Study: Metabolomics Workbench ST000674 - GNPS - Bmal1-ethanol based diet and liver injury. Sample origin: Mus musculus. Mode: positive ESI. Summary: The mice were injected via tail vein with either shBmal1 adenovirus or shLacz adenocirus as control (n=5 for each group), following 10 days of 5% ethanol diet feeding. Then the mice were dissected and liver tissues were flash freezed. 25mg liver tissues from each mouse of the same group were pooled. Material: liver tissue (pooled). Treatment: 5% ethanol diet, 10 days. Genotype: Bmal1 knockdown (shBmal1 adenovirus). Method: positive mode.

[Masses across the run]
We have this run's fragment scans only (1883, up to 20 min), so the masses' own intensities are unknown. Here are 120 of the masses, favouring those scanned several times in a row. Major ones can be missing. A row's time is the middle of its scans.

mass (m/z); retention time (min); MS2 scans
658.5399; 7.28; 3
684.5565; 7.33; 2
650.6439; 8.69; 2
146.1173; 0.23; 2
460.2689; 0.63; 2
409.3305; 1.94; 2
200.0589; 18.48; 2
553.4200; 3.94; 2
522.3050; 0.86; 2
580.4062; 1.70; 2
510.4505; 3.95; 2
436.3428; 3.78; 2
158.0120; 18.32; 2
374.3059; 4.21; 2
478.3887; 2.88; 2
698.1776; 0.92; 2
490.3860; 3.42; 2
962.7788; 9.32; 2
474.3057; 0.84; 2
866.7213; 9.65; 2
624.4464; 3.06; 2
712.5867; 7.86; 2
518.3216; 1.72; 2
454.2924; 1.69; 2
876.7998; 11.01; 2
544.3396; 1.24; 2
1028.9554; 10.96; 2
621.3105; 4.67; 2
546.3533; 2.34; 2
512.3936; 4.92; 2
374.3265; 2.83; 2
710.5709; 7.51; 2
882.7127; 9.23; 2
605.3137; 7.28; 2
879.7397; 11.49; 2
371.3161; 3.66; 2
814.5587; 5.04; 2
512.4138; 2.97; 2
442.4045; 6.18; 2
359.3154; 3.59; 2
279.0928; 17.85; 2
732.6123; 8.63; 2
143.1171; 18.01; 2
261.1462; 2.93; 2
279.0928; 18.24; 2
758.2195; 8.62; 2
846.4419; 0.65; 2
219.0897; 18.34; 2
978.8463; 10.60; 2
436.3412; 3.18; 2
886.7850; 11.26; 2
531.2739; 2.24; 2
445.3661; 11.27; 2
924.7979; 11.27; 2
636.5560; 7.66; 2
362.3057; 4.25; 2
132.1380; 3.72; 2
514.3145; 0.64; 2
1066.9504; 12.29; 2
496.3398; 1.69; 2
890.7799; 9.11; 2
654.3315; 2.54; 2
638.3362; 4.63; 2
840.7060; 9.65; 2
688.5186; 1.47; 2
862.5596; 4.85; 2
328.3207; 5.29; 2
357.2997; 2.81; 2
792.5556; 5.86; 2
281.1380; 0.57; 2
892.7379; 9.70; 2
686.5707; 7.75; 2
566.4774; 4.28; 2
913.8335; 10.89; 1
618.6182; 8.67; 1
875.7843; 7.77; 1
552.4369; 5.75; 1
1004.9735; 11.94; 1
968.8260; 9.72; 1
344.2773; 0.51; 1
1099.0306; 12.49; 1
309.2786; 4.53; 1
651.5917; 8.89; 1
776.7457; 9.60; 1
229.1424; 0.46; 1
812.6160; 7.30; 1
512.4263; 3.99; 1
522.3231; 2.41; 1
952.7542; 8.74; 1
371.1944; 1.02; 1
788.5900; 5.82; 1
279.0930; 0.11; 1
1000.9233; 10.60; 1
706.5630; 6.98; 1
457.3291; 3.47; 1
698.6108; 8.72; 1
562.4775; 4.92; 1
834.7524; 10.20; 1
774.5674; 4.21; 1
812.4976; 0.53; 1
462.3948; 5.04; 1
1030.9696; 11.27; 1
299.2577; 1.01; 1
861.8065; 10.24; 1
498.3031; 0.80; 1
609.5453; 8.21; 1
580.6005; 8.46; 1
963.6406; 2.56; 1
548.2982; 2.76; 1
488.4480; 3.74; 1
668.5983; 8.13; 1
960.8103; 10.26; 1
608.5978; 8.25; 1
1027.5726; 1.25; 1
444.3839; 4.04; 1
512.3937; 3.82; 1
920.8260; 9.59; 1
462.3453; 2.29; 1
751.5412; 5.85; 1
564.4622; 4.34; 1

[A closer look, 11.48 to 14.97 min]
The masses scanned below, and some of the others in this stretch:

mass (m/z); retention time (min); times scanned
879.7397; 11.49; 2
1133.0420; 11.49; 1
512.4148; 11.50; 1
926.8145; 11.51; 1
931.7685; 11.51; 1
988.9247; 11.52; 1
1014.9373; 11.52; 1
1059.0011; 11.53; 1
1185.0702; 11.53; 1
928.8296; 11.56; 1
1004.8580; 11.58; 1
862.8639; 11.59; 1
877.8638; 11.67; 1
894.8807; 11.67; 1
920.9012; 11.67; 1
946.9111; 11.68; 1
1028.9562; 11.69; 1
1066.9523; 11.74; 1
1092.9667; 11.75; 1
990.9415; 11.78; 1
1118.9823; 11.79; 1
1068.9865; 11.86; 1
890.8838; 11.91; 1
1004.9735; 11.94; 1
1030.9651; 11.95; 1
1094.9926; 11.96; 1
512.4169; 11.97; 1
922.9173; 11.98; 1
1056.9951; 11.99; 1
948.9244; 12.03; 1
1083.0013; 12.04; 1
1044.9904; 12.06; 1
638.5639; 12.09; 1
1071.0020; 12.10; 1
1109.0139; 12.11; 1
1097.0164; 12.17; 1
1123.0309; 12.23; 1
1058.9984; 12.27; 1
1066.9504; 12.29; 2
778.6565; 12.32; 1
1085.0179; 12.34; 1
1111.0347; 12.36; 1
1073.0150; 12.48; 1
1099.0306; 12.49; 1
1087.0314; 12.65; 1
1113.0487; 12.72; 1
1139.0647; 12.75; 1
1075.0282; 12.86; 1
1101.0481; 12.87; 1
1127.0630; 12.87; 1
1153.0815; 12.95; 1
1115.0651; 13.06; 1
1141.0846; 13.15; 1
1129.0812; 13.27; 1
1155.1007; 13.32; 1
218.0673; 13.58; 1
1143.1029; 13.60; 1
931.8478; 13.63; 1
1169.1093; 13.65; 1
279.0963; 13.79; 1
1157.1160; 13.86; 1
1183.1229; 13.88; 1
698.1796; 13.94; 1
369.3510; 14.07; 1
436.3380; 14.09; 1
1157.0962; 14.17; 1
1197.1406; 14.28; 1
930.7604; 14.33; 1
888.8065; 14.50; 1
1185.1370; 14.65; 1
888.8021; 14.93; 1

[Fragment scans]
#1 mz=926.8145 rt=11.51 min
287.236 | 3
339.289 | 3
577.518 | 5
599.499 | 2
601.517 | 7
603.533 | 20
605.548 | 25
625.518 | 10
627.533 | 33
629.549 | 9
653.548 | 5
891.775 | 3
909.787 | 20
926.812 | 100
Level 3: TG 56:5 | C59H104O6 | [M+NH4]+. Sum composition; the individual chains are not resolved.
Peaks: 287.236 C20H31O+; 339.289 C21H39O3+; 577.518 C37H69O4+; 601.517 C39H69O4+; 603.533 C39H71O4+; 605.548 C39H73O4+; 625.518 C41H69O4+; 627.533 C41H71O4+; 629.549 C41H73O4+; 653.548 C43H73O4+; 891.775 C59H103O5+ (loss of H2O + NH3); 909.787 C59H105O6+ (loss of NH3); 926.812 precursor

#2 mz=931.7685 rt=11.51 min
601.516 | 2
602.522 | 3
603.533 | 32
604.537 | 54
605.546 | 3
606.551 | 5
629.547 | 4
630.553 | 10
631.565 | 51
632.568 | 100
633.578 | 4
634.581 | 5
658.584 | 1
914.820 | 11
Elutes with scan 1, and together they fit one molecule, C59H104O6, as [M+NH4]+ there and [M+Na]+ here. The ion is then C59H104NaO6+.
Peaks: 629.547 C39H74NaO4+

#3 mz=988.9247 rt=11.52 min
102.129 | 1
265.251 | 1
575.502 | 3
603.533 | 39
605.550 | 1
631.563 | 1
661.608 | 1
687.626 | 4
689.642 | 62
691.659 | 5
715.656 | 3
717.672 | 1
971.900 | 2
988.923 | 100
triacylglycerol; TG 60:2; C63H118O6; [M+NH4]+.
Peaks: 575.502 C37H67O4+; 603.533 C39H71O4+; 687.626 C45H83O4+; 689.642 C45H85O4+; 691.659 C45H87O4+; 715.656 C47H87O4+; 988.923 precursor

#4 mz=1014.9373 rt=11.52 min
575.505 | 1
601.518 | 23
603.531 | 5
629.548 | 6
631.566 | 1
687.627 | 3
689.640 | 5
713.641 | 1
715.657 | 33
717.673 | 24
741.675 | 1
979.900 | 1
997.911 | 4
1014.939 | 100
triacylglycerol; TG 62:3; C65H120O6; [M+NH4]+.
Peaks: 601.518 C39H69O4+; 629.548 C41H73O4+; 687.627 C45H83O4+; 715.657 C47H87O4+; 717.673 C47H89O4+; 997.911 C65H121O6+ (loss of NH3); 1014.939 precursor

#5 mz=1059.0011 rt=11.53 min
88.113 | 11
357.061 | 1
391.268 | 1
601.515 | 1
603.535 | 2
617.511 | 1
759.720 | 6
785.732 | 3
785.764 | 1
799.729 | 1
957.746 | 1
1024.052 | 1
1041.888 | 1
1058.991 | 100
Best ion formula, uncertain: C68H132NO6+.

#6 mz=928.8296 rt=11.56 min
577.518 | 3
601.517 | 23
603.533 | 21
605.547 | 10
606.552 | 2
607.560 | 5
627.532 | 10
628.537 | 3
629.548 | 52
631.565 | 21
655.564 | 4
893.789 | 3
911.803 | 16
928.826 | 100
Lipid: TG 56:4 (C59H106O6, [M+NH4]+).
Peaks: 577.518 C37H69O4+; 601.517 C39H69O4+; 603.533 C39H71O4+; 605.547 C39H73O4+; 627.532 C41H71O4+; 629.548 C41H73O4+; 631.565 C41H75O4+; 655.564 C43H75O4+; 911.803 C59H107O6+ (loss of NH3); 928.826 precursor

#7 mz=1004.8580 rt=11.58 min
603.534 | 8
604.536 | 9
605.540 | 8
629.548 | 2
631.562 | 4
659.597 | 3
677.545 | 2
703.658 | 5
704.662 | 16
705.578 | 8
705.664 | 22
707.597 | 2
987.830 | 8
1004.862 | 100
The ion is best explained as C65H114NO6+.
Peaks: 603.534 C39H71O4+; 605.540 C38H71NO4+•; 629.548 C41H73O4+; 659.597 C43H79O4+; 703.658 C46H87O4+; 705.578 C47H77O4+; 707.597 C47H79O4+; 1004.862 precursor

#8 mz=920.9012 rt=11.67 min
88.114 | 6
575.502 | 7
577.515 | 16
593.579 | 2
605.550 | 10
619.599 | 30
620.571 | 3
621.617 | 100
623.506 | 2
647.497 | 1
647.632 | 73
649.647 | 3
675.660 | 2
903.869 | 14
Ion formula C59H118NO5+; adduct and structure open. (p = 0.99).
Peaks: 619.599 C41H79O3+; 621.617 C41H81O3+; 647.632 C43H83O3+; 903.869 C59H115O5+ (loss of NH3)

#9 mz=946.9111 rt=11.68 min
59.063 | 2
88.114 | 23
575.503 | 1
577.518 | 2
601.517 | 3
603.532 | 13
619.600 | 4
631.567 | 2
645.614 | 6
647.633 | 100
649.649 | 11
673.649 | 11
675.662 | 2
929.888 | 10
Best ion formula, uncertain: C61H120NO5+.
Peaks: 647.633 C43H83O3+; 649.649 C43H85O3+; 673.649 C45H85O3+; 929.888 C61H117O5+ (loss of NH3)

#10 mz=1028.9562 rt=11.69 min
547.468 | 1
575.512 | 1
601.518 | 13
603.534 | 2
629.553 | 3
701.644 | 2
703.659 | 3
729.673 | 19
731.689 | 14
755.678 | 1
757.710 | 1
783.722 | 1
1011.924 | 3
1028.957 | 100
Likely formula C66H122O6 ([M+NH4]+, ion C66H126NO6+). (p = 0.99).
Peaks: 601.518 C39H69O4+; 603.534 C39H71O4+; 629.553 C41H73O4+; 701.644 C46H85O4+; 703.659 C46H87O4+; 729.673 C48H89O4+; 731.689 C48H91O4+; 757.710 C50H93O4+; 1028.957 precursor

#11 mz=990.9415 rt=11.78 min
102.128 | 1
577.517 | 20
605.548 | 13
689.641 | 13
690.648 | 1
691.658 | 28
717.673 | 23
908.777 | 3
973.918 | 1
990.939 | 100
Level 3: TG 60:1 | C63H120O6 | [M+NH4]+.
Peaks: 577.517 C37H69O4+; 605.548 C39H73O4+; 689.641 C45H85O4+; 691.658 C45H87O4+; 717.673 C47H89O4+; 990.939 precursor

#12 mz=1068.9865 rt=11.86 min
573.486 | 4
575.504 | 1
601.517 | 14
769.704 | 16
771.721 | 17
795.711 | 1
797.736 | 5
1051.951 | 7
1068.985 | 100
Likely formula C69H126O6 ([M+NH4]+, ion C69H130NO6+). (p = 0.98).
Peaks: 601.517 C39H69O4+; 769.704 C51H93O4+; 771.721 C51H95O4+; 797.736 C53H97O4+; 1068.985 precursor

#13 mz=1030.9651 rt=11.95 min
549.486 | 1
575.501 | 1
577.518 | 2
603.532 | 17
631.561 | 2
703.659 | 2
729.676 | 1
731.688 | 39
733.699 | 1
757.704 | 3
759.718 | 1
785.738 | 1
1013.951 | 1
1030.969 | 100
Best ion formula, uncertain: C66H128NO6+.
Peaks: 577.518 C37H69O4+; 603.532 C39H71O4+; 703.659 C46H87O4+; 731.688 C48H91O4+; 757.704 C50H93O4+; 1030.969 precursor

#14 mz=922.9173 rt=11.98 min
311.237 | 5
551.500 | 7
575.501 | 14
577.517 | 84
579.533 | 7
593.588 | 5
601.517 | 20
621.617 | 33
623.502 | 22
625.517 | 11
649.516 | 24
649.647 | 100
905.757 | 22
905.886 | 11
Best ion formula, uncertain: C59H120NO5+.

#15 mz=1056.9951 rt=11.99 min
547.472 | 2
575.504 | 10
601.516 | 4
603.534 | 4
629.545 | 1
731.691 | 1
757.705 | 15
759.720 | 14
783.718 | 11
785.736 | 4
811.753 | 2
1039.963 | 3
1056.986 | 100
Best ion formula, uncertain: C68H130NO6+.
Peaks: 601.516 C39H69O4+; 603.534 C39H71O4+; 757.705 C50H93O4+; 759.720 C50H95O4+; 785.736 C52H97O4+; 811.753 C54H99O4+; 1039.963 C68H127O6+ (loss of NH3); 1056.986 precursor

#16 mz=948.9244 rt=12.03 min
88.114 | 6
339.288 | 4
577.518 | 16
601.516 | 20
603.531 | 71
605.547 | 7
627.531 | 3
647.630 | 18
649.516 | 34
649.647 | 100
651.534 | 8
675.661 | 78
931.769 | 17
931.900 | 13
Best ion formula, uncertain: C61H122NO5+.
Peaks: 339.288 C21H39O3+; 647.630 C43H83O3+; 649.647 C43H85O3+; 675.661 C45H87O3+

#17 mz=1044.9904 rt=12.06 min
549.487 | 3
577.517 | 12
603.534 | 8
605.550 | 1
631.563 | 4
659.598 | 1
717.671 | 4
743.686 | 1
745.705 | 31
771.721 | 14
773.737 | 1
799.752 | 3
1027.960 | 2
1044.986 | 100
Best ion formula, uncertain: C67H130NO6+.
Peaks: 577.517 C37H69O4+; 603.534 C39H71O4+; 631.563 C41H75O4+; 745.705 C49H93O4+; 771.721 C51H95O4+; 799.752 C53H99O4+; 1027.960 C67H127O6+ (loss of NH3); 1044.986 precursor

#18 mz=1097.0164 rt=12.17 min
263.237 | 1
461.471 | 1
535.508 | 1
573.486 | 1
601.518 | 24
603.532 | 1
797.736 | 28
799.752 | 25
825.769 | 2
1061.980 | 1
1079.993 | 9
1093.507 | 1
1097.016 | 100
Likely formula C71H130O6 ([M+NH4]+, ion C71H134NO6+). (p = 0.98). Likely class: Glycerolipids.
Peaks: 797.736 C53H97O4+; 799.752 C53H99O4+; 825.769 C55H101O4+; 1079.993 C71H131O6+ (loss of NH3); 1097.016 precursor

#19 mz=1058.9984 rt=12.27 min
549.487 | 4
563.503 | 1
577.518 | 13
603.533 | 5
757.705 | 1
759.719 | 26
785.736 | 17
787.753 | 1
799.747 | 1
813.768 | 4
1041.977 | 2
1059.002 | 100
Likely formula C68H128O6 ([M+NH4]+, ion C68H132NO6+). (p = 0.81).
Peaks: 603.533 C39H71O4+; 759.719 C50H95O4+; 785.736 C52H97O4+; 787.753 C52H99O4+; 813.768 C54H101O4+; 1041.977 C68H129O6+ (loss of NH3); 1059.002 precursor

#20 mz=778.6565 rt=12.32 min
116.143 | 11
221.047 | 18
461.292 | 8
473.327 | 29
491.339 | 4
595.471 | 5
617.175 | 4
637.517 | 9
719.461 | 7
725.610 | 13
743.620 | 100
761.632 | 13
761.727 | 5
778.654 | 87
Precursor loses NH3 to 761.632, H2O + NH3 to 743.620. Small ions: 116.143 C7H18N+.

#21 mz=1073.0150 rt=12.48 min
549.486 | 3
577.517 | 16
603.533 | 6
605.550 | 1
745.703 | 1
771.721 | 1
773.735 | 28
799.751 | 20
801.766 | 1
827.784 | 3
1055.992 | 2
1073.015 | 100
Best ion formula, uncertain: C69H134NO6+.
Peaks: 603.533 C39H71O4+; 773.735 C51H97O4+; 799.751 C53H99O4+; 801.766 C53H101O4+; 827.784 C55H103O4+; 1055.992 C69H131O6+ (loss of NH3); 1073.015 precursor

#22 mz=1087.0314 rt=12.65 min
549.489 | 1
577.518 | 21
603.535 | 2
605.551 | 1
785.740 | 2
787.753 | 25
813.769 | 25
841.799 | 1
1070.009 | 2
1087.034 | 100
Likely formula C70H132O6 ([M+NH4]+, ion C70H136NO6+). (p = 0.83).
Peaks: 603.535 C39H71O4+; 605.551 C39H73O4+; 785.740 C52H97O4+; 787.753 C52H99O4+; 813.769 C54H101O4+; 1070.009 C70H133O6+ (loss of NH3); 1087.034 precursor

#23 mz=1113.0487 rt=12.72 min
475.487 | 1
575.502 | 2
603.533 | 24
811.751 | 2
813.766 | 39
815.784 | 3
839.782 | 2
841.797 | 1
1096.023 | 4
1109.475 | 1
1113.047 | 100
Likely formula C72H134O6 ([M+NH4]+, ion C72H138NO6+). (p = 0.99).
Peaks: 813.766 C54H101O4+; 815.784 C54H103O4+; 839.782 C56H103O4+; 1096.023 C72H135O6+ (loss of NH3); 1113.047 precursor

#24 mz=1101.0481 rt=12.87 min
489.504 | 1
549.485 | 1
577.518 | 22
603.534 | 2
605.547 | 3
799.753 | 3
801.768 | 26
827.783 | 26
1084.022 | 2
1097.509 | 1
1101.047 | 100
Best ion formula, uncertain: C71H138NO6+.
Peaks: 799.753 C53H99O4+; 801.768 C53H101O4+; 827.783 C55H103O4+; 1084.022 C71H135O6+ (loss of NH3); 1101.047 precursor

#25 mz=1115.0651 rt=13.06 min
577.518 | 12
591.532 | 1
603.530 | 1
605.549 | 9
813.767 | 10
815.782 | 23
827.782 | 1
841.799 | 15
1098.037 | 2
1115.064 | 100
Likely formula C72H136O6 ([M+NH4]+, ion C72H140NO6+). (p = 0.99).
Peaks: 813.767 C54H101O4+; 815.782 C54H103O4+; 827.782 C55H103O4+; 841.799 C56H105O4+; 1098.037 C72H137O6+ (loss of NH3); 1115.064 precursor

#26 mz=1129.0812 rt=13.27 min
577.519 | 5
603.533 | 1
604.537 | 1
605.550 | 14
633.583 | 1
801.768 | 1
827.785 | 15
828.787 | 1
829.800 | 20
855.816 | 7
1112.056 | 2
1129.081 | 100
Likely formula C73H138O6 ([M+NH4]+, ion C73H142NO6+). (p = 0.99).
Peaks: 801.768 C53H101O4+; 827.785 C55H103O4+; 829.800 C55H105O4+; 855.816 C57H107O4+; 1112.056 C73H139O6+ (loss of NH3); 1129.081 precursor

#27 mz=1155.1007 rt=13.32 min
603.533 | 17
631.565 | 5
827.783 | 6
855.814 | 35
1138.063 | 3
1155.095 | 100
Likely formula C75H140O6 ([M+NH4]+, ion C75H144NO6+). (p = 0.97).
Peaks: 827.783 C55H103O4+; 855.814 C57H107O4+; 1155.095 precursor

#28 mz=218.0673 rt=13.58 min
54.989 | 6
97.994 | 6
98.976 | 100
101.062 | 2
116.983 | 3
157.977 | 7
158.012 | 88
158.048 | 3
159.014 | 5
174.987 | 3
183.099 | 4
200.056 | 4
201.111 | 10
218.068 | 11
Probably not a sample metabolite as such: calcium adduct ion, CaC5H17NO4Na+. (p = 0.55)

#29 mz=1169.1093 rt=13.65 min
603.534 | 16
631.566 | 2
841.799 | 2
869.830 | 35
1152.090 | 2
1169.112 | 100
Likely formula C76H142O6 ([M+NH4]+, ion C76H146NO6+). (p = 0.92).
Peaks: 841.799 C56H105O4+; 869.830 C58H109O4+; 1152.090 C76H143O6+ (loss of NH3); 1169.112 precursor

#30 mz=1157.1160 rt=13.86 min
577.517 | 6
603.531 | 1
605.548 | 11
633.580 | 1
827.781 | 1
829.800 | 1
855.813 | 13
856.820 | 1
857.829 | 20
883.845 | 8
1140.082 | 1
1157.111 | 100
Best ion formula, uncertain: C75H146NO6+.
Peaks: 827.781 C55H103O4+; 829.800 C55H105O4+; 855.813 C57H107O4+; 857.829 C57H109O4+; 883.845 C59H111O4+; 1140.082 C75H143O6+ (loss of NH3); 1157.111 precursor

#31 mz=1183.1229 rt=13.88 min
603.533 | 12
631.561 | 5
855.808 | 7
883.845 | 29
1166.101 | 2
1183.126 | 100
Ion formula C77H148NO6+; adduct and structure open. (p = 1.00).
Peaks: 855.808 C56H105NO4+•; 883.845 C59H111O4+; 1166.101 C77H145O6+ (loss of NH3); 1183.126 precursor

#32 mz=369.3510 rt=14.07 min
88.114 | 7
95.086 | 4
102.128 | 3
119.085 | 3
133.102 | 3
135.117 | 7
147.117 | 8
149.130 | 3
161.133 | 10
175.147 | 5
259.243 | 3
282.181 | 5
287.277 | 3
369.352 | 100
Small ions: 161.133 C12H17+, 147.117 C11H15+, 135.117 C10H15+, 119.085 C9H11+, 102.128 C6H16N+, 95.086 C7H11+.

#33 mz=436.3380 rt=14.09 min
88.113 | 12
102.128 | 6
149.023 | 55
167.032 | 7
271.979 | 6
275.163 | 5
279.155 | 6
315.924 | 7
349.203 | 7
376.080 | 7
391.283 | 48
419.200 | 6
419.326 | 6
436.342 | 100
Small ions: 102.128 C6H16N+.

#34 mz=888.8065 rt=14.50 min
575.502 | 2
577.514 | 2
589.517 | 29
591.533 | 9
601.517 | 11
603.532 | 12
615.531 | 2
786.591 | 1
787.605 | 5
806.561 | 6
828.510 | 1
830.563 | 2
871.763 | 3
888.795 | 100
Likely formula C56H102O6 ([M+NH4]+, ion C56H106NO6+). (p = 0.96).
Peaks: 575.502 C37H67O4+; 589.517 C38H69O4+; 591.533 C38H71O4+; 601.517 C39H69O4+; 603.532 C39H71O4+; 888.795 precursor

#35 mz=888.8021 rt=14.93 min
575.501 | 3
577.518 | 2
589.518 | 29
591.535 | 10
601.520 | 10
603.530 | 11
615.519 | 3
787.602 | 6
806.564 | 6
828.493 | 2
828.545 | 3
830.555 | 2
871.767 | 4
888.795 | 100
Level 3: TG 53:3 | C56H102O6 | [M+NH4]+. Sum composition; the individual chains are not resolved.
Peaks: 575.501 C37H67O4+; 577.518 C37H69O4+; 589.518 C38H69O4+; 591.535 C38H71O4+; 601.520 C39H69O4+; 888.795 precursor

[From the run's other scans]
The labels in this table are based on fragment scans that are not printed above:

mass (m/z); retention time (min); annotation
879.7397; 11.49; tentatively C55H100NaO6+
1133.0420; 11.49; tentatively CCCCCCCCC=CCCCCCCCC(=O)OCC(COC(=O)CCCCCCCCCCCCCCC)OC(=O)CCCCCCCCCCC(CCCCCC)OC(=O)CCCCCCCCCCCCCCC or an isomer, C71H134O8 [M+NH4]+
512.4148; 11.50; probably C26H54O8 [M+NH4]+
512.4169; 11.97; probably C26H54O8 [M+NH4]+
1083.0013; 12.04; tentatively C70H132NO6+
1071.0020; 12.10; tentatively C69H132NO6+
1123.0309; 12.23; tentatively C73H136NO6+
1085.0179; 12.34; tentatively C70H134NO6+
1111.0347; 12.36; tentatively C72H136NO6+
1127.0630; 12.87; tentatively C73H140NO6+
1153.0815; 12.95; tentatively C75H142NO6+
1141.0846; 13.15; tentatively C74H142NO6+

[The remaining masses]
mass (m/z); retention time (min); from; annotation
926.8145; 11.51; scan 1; TG 56:5, C59H104O6 [M+NH4]+
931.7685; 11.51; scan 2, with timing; probably [M+Na]+ of the molecule that gives 926.8145 (TG 56:5)
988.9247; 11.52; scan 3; TG 60:2, C63H118O6 [M+NH4]+
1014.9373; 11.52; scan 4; TG 62:3, C65H120O6 [M+NH4]+
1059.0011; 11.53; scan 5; tentatively C68H132NO6+
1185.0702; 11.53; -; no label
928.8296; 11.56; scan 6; TG 56:4, C59H106O6 [M+NH4]+
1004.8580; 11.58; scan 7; C65H114NO6+
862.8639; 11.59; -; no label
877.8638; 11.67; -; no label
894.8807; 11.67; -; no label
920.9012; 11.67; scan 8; C59H118NO5+
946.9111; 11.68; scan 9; tentatively C61H120NO5+
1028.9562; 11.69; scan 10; probably C66H122O6 [M+NH4]+
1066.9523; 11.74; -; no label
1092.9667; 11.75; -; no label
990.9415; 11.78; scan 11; TG 60:1, C63H120O6 [M+NH4]+
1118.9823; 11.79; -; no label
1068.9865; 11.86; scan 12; probably C69H126O6 [M+NH4]+
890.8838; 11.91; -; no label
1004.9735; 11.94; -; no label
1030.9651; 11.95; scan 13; tentatively C66H128NO6+
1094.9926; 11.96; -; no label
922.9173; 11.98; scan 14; tentatively C59H120NO5+
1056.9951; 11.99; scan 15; tentatively C68H130NO6+
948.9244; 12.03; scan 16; tentatively C61H122NO5+
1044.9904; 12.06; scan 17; tentatively C67H130NO6+
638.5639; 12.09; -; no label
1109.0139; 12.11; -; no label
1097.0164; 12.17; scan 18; probably C71H130O6 [M+NH4]+
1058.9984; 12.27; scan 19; probably C68H128O6 [M+NH4]+
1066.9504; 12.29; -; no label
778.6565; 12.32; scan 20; no label
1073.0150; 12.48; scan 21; tentatively C69H134NO6+
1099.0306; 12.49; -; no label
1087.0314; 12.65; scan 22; probably C70H132O6 [M+NH4]+
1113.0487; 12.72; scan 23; probably C72H134O6 [M+NH4]+
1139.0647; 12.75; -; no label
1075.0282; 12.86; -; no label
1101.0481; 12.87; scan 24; tentatively C71H138NO6+
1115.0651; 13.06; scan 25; probably C72H136O6 [M+NH4]+
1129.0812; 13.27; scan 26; probably C73H138O6 [M+NH4]+
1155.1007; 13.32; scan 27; probably C75H140O6 [M+NH4]+
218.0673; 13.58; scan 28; probably a calcium adduct ion
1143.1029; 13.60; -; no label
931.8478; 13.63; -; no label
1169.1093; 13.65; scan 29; probably C76H142O6 [M+NH4]+
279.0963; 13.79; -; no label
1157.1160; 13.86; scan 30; tentatively C75H146NO6+
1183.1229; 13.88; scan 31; C77H148NO6+
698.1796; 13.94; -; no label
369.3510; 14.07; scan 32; no label
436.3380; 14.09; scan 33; no label
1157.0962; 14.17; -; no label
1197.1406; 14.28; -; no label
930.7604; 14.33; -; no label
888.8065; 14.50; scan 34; probably C56H102O6 [M+NH4]+
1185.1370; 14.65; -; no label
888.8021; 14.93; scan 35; TG 53:3, C56H102O6 [M+NH4]+

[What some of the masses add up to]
- At 11.51 min, 2 masses probably come from one molecule, TG 56:5 (C59H104O6): 926.8145 [M+NH4]+ and 931.7685 [M+Na]+.